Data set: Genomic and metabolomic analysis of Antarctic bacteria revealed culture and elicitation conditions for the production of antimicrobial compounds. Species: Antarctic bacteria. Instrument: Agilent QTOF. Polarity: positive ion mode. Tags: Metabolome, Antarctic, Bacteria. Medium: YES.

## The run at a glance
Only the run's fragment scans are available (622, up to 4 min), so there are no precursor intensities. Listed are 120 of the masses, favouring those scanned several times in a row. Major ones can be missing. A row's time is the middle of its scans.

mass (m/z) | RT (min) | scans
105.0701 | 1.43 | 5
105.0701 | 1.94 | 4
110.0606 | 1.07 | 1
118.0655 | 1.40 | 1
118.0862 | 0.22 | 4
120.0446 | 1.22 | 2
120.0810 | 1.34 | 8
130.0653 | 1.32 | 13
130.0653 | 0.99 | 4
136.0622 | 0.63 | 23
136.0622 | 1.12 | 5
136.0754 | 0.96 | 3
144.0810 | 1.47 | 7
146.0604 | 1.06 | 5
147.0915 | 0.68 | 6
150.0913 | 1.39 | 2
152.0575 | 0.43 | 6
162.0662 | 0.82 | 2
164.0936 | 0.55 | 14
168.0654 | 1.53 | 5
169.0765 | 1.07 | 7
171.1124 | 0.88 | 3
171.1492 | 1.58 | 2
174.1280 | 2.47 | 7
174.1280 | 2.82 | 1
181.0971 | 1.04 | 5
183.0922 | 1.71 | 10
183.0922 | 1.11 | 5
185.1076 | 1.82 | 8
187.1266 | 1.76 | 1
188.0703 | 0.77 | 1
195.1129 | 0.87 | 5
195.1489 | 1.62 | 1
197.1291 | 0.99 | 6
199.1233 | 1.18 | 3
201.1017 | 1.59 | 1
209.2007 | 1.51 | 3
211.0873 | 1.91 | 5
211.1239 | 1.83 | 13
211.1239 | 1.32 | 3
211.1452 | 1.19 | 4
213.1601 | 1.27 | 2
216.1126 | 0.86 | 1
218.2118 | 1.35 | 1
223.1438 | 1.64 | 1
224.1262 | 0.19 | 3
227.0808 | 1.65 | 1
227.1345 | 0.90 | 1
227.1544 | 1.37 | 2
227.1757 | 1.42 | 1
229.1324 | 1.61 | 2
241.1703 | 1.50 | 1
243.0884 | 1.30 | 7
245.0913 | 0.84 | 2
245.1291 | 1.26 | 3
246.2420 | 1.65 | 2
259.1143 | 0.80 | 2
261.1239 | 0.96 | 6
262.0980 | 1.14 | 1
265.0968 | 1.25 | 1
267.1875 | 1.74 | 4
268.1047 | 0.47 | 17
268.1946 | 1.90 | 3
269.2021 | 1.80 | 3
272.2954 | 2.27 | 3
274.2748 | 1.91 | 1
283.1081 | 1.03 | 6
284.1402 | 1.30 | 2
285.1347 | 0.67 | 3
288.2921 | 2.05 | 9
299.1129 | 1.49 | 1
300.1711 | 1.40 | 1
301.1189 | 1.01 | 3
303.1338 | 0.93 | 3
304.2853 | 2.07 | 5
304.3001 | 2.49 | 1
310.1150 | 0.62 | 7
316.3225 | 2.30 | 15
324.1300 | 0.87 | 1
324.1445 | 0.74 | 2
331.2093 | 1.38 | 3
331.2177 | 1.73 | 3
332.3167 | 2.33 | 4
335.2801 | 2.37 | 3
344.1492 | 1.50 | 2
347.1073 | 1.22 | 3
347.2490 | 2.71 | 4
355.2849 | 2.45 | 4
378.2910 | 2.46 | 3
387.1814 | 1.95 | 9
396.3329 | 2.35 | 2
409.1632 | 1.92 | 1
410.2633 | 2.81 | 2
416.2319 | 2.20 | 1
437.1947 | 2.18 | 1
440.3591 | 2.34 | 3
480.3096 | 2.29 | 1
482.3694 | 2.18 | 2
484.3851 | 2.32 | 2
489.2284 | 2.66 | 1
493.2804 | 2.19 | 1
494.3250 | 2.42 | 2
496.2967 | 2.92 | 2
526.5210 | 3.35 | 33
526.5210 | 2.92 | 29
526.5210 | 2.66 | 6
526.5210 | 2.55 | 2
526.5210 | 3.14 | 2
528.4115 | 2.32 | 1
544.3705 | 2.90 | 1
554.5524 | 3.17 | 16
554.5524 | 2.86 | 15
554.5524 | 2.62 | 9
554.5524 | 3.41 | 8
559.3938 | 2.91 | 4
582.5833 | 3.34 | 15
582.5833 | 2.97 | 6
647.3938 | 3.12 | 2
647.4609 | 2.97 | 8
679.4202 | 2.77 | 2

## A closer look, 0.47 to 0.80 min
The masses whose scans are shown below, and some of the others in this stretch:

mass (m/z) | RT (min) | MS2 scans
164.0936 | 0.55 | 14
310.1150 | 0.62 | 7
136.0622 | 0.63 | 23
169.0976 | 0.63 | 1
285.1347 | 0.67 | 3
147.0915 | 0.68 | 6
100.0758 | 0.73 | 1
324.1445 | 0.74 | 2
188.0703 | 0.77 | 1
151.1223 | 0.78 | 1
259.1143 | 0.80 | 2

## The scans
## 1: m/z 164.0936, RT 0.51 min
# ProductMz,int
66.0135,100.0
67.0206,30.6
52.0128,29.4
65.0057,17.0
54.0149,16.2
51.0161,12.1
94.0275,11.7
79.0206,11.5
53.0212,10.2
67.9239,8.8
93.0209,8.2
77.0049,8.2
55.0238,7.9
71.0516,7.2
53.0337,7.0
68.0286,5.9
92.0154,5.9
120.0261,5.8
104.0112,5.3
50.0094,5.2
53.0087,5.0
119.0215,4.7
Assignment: Best ion formula, uncertain: C7H10N5+. This scan alone may not settle the call. Much of the strong signal is not assigned to this ion.

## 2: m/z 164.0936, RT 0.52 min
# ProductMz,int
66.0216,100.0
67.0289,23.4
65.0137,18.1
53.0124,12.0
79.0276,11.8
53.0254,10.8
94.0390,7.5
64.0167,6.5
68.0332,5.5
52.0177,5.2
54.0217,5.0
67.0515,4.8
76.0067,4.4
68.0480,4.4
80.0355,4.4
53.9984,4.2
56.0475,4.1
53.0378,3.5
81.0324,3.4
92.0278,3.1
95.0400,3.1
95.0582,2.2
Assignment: Likely 6-dimethylaminopurine, CN(C)c1ncnc2nc[nH]c12 (C7H9N5, [M+H]+). Confidence 0.86.
Annotated peaks: 52.0177 C3H2N+; 53.0124 C2HN2+; 64.0167 C4H2N+; 65.0137 C3HN2+ (loss of C4H9N3); 67.0289 C3H3N2+ (loss of C4H7N3); 68.0480 C4H6N+ (loss of C3H4N4); 79.0276 C4H3N2+ (loss of C3H7N3); 94.0390 C4H4N3+ (loss of C3H6N2)
Candidates for C7H9N5 [M+H]+, with the chance of each: 6-dimethylaminopurine, CN(C)c1ncnc2nc[nH]c12 (86%); other (14%)

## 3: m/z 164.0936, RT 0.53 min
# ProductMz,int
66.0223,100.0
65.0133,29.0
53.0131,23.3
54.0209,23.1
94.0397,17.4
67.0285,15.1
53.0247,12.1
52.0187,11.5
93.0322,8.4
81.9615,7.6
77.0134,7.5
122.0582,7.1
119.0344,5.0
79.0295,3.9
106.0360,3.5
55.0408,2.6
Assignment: Likely 6-dimethylaminopurine, CN(C)c1ncnc2nc[nH]c12 (C7H9N5, [M+H]+). Confidence 0.87.
Annotated peaks: 52.0187 C3H2N+; 53.0131 C2HN2+; 65.0133 C3HN2+ (loss of C4H9N3); 77.0134 C4HN2+ (loss of C3H9N3); 94.0397 C4H4N3+ (loss of C3H6N2); 119.0344 C5H3N4+ (loss of C2H7N)
Candidates for C7H9N5 [M+H]+, with the chance of each: 6-dimethylaminopurine, CN(C)c1ncnc2nc[nH]c12 (87%); other (13%)

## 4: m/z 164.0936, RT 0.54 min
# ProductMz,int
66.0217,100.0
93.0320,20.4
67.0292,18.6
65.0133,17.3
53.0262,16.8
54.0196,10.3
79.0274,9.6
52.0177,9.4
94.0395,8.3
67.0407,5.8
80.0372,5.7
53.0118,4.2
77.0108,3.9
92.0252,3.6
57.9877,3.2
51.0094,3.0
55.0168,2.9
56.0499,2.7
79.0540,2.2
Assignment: Likely 6-dimethylaminopurine, CN(C)c1ncnc2nc[nH]c12 (C7H9N5, [M+H]+). Confidence 0.88.
Annotated peaks: 52.0177 C3H2N+; 53.0118 C2HN2+; 65.0133 C3HN2+ (loss of C4H9N3); 67.0292 C3H3N2+ (loss of C4H7N3); 79.0274 C4H3N2+ (loss of C3H7N3); 94.0395 C4H4N3+ (loss of C3H6N2)
Candidates for C7H9N5 [M+H]+, with the chance of each: 6-dimethylaminopurine, CN(C)c1ncnc2nc[nH]c12 (88%); other (12%)

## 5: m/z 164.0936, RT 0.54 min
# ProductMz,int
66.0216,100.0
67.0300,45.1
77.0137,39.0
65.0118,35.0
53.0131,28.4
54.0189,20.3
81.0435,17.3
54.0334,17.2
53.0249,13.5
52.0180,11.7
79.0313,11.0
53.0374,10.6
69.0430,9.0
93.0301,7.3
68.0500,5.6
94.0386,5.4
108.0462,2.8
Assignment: Likely 6-dimethylaminopurine, CN(C)c1ncnc2nc[nH]c12 (C7H9N5, [M+H]+). Confidence 0.86.
Annotated peaks: 52.0180 C3H2N+; 53.0131 C2HN2+; 53.0374 C4H5+; 54.0334 C3H4N+; 65.0118 C3HN2+ (loss of C4H9N3); 67.0300 C3H3N2+ (loss of C4H7N3); 68.0500 C4H6N+ (loss of C3H4N4); 69.0430 C3H5N2+ (loss of C4H5N3); 77.0137 C4HN2+ (loss of C3H9N3); 81.0435 C4H5N2+ (loss of C3H5N3); 94.0386 C4H4N3+ (loss of C3H6N2)
Candidates for C7H9N5 [M+H]+, with the chance of each: 6-dimethylaminopurine, CN(C)c1ncnc2nc[nH]c12 (86%); other (14%)

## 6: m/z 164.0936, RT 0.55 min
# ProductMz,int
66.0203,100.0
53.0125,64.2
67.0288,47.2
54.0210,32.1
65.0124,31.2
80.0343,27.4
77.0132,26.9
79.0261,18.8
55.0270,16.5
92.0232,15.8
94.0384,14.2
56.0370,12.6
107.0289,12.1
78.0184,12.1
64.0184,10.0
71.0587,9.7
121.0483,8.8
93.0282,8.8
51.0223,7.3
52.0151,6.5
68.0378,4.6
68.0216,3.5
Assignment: Likely 6-dimethylaminopurine, CN(C)c1ncnc2nc[nH]c12 (C7H9N5, [M+H]+). Confidence 0.86.
Annotated peaks: 51.0223 C4H3+; 53.0125 C2HN2+; 64.0184 C4H2N+; 65.0124 C3HN2+ (loss of C4H9N3); 67.0288 C3H3N2+ (loss of C4H7N3); 71.0587 C3H7N2+ (loss of C4H3N3); 77.0132 C4HN2+ (loss of C3H9N3); 92.0232 C4H2N3+ (loss of C3H8N2); 94.0384 C4H4N3+ (loss of C3H6N2)
Candidates for C7H9N5 [M+H]+, with the chance of each: 6-dimethylaminopurine, CN(C)c1ncnc2nc[nH]c12 (86%); other (14%)

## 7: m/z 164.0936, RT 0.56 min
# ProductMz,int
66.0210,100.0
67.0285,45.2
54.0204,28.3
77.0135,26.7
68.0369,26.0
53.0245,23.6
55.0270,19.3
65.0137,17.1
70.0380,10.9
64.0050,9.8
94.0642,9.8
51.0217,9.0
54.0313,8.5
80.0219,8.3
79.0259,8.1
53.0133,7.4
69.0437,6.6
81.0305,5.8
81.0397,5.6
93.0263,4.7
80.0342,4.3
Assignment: [M+H]+ of C7H9N5; best candidate, uncertain: 6-dimethylaminopurine, CN(C)c1ncnc2nc[nH]c12. Confidence 0.69.
Annotated peaks: 51.0217 C4H3+; 53.0133 C2HN2+; 65.0137 C3HN2+ (loss of C4H9N3); 67.0285 C3H3N2+ (loss of C4H7N3); 69.0437 C3H5N2+ (loss of C4H5N3); 77.0135 C4HN2+ (loss of C3H9N3)
Candidates for C7H9N5 [M+H]+, with the chance of each: 6-dimethylaminopurine, CN(C)c1ncnc2nc[nH]c12 (69%); N,N-dimethylpurin-4-amine, CN(C)C12N=CN=CC1=NC=N2 (4%); other (27%)

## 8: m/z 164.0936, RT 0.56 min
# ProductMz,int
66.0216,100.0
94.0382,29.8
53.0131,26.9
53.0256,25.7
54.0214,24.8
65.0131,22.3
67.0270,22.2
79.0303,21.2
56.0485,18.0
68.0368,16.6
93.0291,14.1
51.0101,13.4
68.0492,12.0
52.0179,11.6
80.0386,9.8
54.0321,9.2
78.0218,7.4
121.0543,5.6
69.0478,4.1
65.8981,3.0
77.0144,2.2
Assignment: Likely 6-dimethylaminopurine, CN(C)c1ncnc2nc[nH]c12 (C7H9N5, [M+H]+). Confidence 0.86.
Annotated peaks: 52.0179 C3H2N+; 53.0131 C2HN2+; 54.0321 C3H4N+; 56.0485 C3H6N+; 65.0131 C3HN2+ (loss of C4H9N3); 68.0492 C4H6N+ (loss of C3H4N4); 79.0303 C4H3N2+ (loss of C3H7N3); 94.0382 C4H4N3+ (loss of C3H6N2)
Candidates for C7H9N5 [M+H]+, with the chance of each: 6-dimethylaminopurine, CN(C)c1ncnc2nc[nH]c12 (86%); other (14%)

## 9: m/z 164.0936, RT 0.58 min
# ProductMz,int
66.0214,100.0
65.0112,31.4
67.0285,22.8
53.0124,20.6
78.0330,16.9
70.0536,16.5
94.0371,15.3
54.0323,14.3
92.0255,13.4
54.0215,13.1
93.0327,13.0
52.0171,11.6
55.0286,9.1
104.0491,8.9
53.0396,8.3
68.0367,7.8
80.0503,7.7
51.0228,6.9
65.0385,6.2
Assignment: Likely 6-dimethylaminopurine, CN(C)c1ncnc2nc[nH]c12 (C7H9N5, [M+H]+). Confidence 0.84.
Annotated peaks: 51.0228 C4H3+; 52.0171 C3H2N+; 53.0124 C2HN2+; 53.0396 C4H5+; 54.0323 C3H4N+; 55.0286 C2H3N2+; 67.0285 C3H3N2+ (loss of C4H7N3); 78.0330 C5H4N+ (loss of C2H6N4); 80.0503 C5H6N+ (loss of C2H4N4); 92.0255 C4H2N3+ (loss of C3H8N2)
Candidates for C7H9N5 [M+H]+, with the chance of each: 6-dimethylaminopurine, CN(C)c1ncnc2nc[nH]c12 (84%); other (16%)

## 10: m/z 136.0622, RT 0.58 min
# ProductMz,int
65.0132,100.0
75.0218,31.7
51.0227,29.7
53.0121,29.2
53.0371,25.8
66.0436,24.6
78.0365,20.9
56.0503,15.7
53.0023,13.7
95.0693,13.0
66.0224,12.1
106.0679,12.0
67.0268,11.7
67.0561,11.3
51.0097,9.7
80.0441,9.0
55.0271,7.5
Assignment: Best ion formula, uncertain: C5H6N5+. May be an in-source fragment. Confidence 0.59.
Annotated peaks: 53.0121 C2HN2+ (loss of C3H5N3); 65.0132 C3HN2+ (loss of C2H5N3)

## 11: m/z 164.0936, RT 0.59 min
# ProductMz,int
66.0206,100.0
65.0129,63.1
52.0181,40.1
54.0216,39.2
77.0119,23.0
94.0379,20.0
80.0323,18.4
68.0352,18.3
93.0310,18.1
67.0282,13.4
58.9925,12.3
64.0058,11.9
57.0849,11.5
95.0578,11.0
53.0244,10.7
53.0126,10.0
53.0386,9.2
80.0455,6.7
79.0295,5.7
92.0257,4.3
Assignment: Likely 6-dimethylaminopurine, CN(C)c1ncnc2nc[nH]c12 (C7H9N5, [M+H]+). Confidence 0.86.
Annotated peaks: 52.0181 C3H2N+; 53.0126 C2HN2+; 53.0386 C4H5+; 65.0129 C3HN2+ (loss of C4H9N3); 67.0282 C3H3N2+ (loss of C4H7N3); 77.0119 C4HN2+ (loss of C3H9N3); 79.0295 C4H3N2+ (loss of C3H7N3)
Candidates for C7H9N5 [M+H]+, with the chance of each: 6-dimethylaminopurine, CN(C)c1ncnc2nc[nH]c12 (86%); other (14%)

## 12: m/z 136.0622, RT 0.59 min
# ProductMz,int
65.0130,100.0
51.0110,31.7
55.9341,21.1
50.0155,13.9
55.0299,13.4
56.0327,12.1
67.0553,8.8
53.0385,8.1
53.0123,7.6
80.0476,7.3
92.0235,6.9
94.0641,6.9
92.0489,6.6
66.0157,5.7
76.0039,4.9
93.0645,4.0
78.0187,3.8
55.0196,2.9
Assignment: The ion is C5H6N5+. This scan alone may not settle the call. Confidence 0.92.
Annotated peaks: 53.0123 C2HN2+ (loss of C3H5N3); 55.0299 C2H3N2+ (loss of C3H3N3); 65.0130 C3HN2+ (loss of C2H5N3); 92.0235 C4H2N3+ (loss of CH4N2)

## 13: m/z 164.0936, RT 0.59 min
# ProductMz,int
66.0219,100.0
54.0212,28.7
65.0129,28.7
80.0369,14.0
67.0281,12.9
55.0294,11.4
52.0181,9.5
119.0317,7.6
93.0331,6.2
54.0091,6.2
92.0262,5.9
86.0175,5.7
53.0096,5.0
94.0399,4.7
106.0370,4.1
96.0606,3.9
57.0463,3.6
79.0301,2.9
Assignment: Likely 6-dimethylaminopurine, CN(C)c1ncnc2nc[nH]c12 (C7H9N5, [M+H]+). Confidence 0.86.
Annotated peaks: 52.0181 C3H2N+; 55.0294 C2H3N2+; 65.0129 C3HN2+ (loss of C4H9N3); 94.0399 C4H4N3+ (loss of C3H6N2)
Candidates for C7H9N5 [M+H]+, with the chance of each: 6-dimethylaminopurine, CN(C)c1ncnc2nc[nH]c12 (86%); other (14%)

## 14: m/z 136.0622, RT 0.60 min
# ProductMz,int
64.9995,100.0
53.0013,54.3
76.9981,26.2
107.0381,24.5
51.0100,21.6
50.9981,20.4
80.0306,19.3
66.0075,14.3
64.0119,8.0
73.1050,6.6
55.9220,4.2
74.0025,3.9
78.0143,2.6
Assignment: Best ion formula, uncertain: C5H6N5+. This scan alone may not settle the call. Much of the strong signal is not assigned to this ion.

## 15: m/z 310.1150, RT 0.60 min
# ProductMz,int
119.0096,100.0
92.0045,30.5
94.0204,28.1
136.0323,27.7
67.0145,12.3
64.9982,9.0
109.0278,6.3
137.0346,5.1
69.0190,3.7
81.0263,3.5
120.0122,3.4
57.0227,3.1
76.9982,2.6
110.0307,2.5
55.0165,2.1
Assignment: C12H16N5O5+; most likely C12H15N5O5 as [M+H]+. No structure assigned. This scan alone may not settle the call. Confidence 0.79.
Annotated peaks: 109.0278 C6H5O2+; 119.0096 C2H3N2O4+
Candidates for C12H15N5O5 [M+H]+, with the chance of each: CC(=O)OCC1OC(n2cnc3c(N)ncnc32)C(O)C1O (19%); other (81%)

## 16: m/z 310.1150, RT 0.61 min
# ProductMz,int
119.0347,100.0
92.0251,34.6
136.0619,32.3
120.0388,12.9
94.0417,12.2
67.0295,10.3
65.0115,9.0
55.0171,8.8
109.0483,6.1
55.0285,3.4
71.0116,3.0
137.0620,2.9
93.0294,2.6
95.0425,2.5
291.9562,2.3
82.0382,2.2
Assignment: C12H16N5O5+; most likely C12H15N5O5 as [M+H]+. No structure assigned. Confidence 0.85.
Annotated peaks: 55.0171 C3H3O+; 67.0295 C3H3N2+; 109.0483 C3H9O4+; 136.0619 C5H6N5+
Candidates for C12H15N5O5 [M+H]+, with the chance of each: CC(=O)OCC1OC(n2cnc3c(N)ncnc32)C(O)C1O (26%); other (74%)

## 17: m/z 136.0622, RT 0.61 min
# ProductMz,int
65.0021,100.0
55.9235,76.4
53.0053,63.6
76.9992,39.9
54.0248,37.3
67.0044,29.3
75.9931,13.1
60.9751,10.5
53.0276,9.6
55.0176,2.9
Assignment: The ion is C5H6N5+. Much of the strong signal is not assigned to this ion.

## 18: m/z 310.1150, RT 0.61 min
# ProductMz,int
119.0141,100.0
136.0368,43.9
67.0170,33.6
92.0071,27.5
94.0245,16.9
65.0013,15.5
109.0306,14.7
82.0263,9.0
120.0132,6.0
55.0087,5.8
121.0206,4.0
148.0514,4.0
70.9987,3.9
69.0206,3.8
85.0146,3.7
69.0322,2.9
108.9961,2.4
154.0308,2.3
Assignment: Best ion formula, uncertain: C12H16N5O5+. This scan alone may not settle the call.

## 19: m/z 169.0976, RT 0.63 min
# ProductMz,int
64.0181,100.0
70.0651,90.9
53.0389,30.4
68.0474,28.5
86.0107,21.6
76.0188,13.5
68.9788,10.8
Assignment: C8H13N2O2+; most likely C8H12N2O2 as [M+H]+. No structure assigned. This scan alone may not settle the call. Confidence 0.74.
Annotated peaks: 53.0389 C4H5+; 64.0181 C4H2N+; 70.0651 C4H8N+ (loss of C4H5NO2)
Candidates for C8H12N2O2 [M+H]+, with the chance of each: Cyclo(-Ala-Pro), CC1N=C(O)C2CCCN2C1=O (19%); N-prop-2-enoylpyrrolidine-2-carboxamide, C=CC(=O)NC(=O)C1CCCN1 (6%); other (75%)

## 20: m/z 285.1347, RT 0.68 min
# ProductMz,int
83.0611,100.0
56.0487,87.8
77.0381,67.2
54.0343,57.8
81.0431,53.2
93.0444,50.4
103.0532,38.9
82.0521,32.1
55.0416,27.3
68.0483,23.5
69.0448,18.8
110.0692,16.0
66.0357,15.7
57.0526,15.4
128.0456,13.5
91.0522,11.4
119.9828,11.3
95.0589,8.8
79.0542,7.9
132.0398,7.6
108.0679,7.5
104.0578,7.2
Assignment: By mass alone: 83.0611 C4H7N2+, 79.0542 C6H7+, 69.0448 C3H5N2+, 56.0487 C3H6N+, 54.0343 C3H4N+.

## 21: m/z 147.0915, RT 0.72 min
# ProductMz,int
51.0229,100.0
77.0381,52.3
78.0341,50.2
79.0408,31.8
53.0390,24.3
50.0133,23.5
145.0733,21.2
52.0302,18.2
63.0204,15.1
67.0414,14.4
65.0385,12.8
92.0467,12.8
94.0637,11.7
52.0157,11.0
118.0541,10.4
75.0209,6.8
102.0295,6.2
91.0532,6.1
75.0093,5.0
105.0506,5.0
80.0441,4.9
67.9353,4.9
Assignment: [M+H]+ of C9H10N2; best candidate, uncertain: Dimethylbenzimidazole, Cc1cc2nc[nH]c2cc1C. Confidence 0.50.
Annotated peaks: 51.0229 C4H3+ (loss of C5H8N2); 53.0390 C4H5+ (loss of C5H6N2); 65.0385 C5H5+ (loss of C4H6N2); 77.0381 C6H5+ (loss of C3H6N2); 78.0341 C5H4N+ (loss of C4H7N); 91.0532 C7H7+ (loss of C2H4N2); 94.0637 C6H8N+ (loss of C3H3N)
Candidates for C9H10N2 [M+H]+, with the chance of each: Dimethylbenzimidazole, Cc1cc2nc[nH]c2cc1C (50%); 1,3-Dimethylpyrrolo[1,2-a]pyrazine, Cc1cn2cccc2c(C)n1 (6%); 3,4-Dimethylpyrrolo[1,2-a]pyrazine, Cc1ncc2cccn2c1C (5%); other (39%)

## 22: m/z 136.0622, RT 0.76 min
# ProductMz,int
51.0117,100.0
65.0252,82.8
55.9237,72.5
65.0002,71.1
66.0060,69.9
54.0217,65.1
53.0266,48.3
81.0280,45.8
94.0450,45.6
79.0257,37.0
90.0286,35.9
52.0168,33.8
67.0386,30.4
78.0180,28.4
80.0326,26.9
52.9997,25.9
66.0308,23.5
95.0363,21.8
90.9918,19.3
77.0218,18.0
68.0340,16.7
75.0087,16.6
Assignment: Best ion formula, uncertain: C5H6N5+. Much of the strong signal is not assigned to this ion.

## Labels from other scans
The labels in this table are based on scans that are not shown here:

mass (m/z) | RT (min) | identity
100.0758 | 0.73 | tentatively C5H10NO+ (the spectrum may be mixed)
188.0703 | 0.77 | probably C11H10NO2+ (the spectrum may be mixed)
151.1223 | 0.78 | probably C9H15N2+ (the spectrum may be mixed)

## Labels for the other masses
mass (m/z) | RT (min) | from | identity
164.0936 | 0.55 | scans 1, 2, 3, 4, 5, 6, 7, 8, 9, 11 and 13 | likely 6-dimethylaminopurine, C7H9N5 [M+H]+
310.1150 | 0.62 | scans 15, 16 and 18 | probably C12H15N5O5 [M+H]+
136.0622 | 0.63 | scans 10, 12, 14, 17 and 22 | tentatively C5H6N5+
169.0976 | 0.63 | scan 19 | probably C8H12N2O2 [M+H]+
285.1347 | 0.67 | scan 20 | unknown
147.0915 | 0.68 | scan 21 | tentatively Dimethylbenzimidazole, C9H10N2 [M+H]+
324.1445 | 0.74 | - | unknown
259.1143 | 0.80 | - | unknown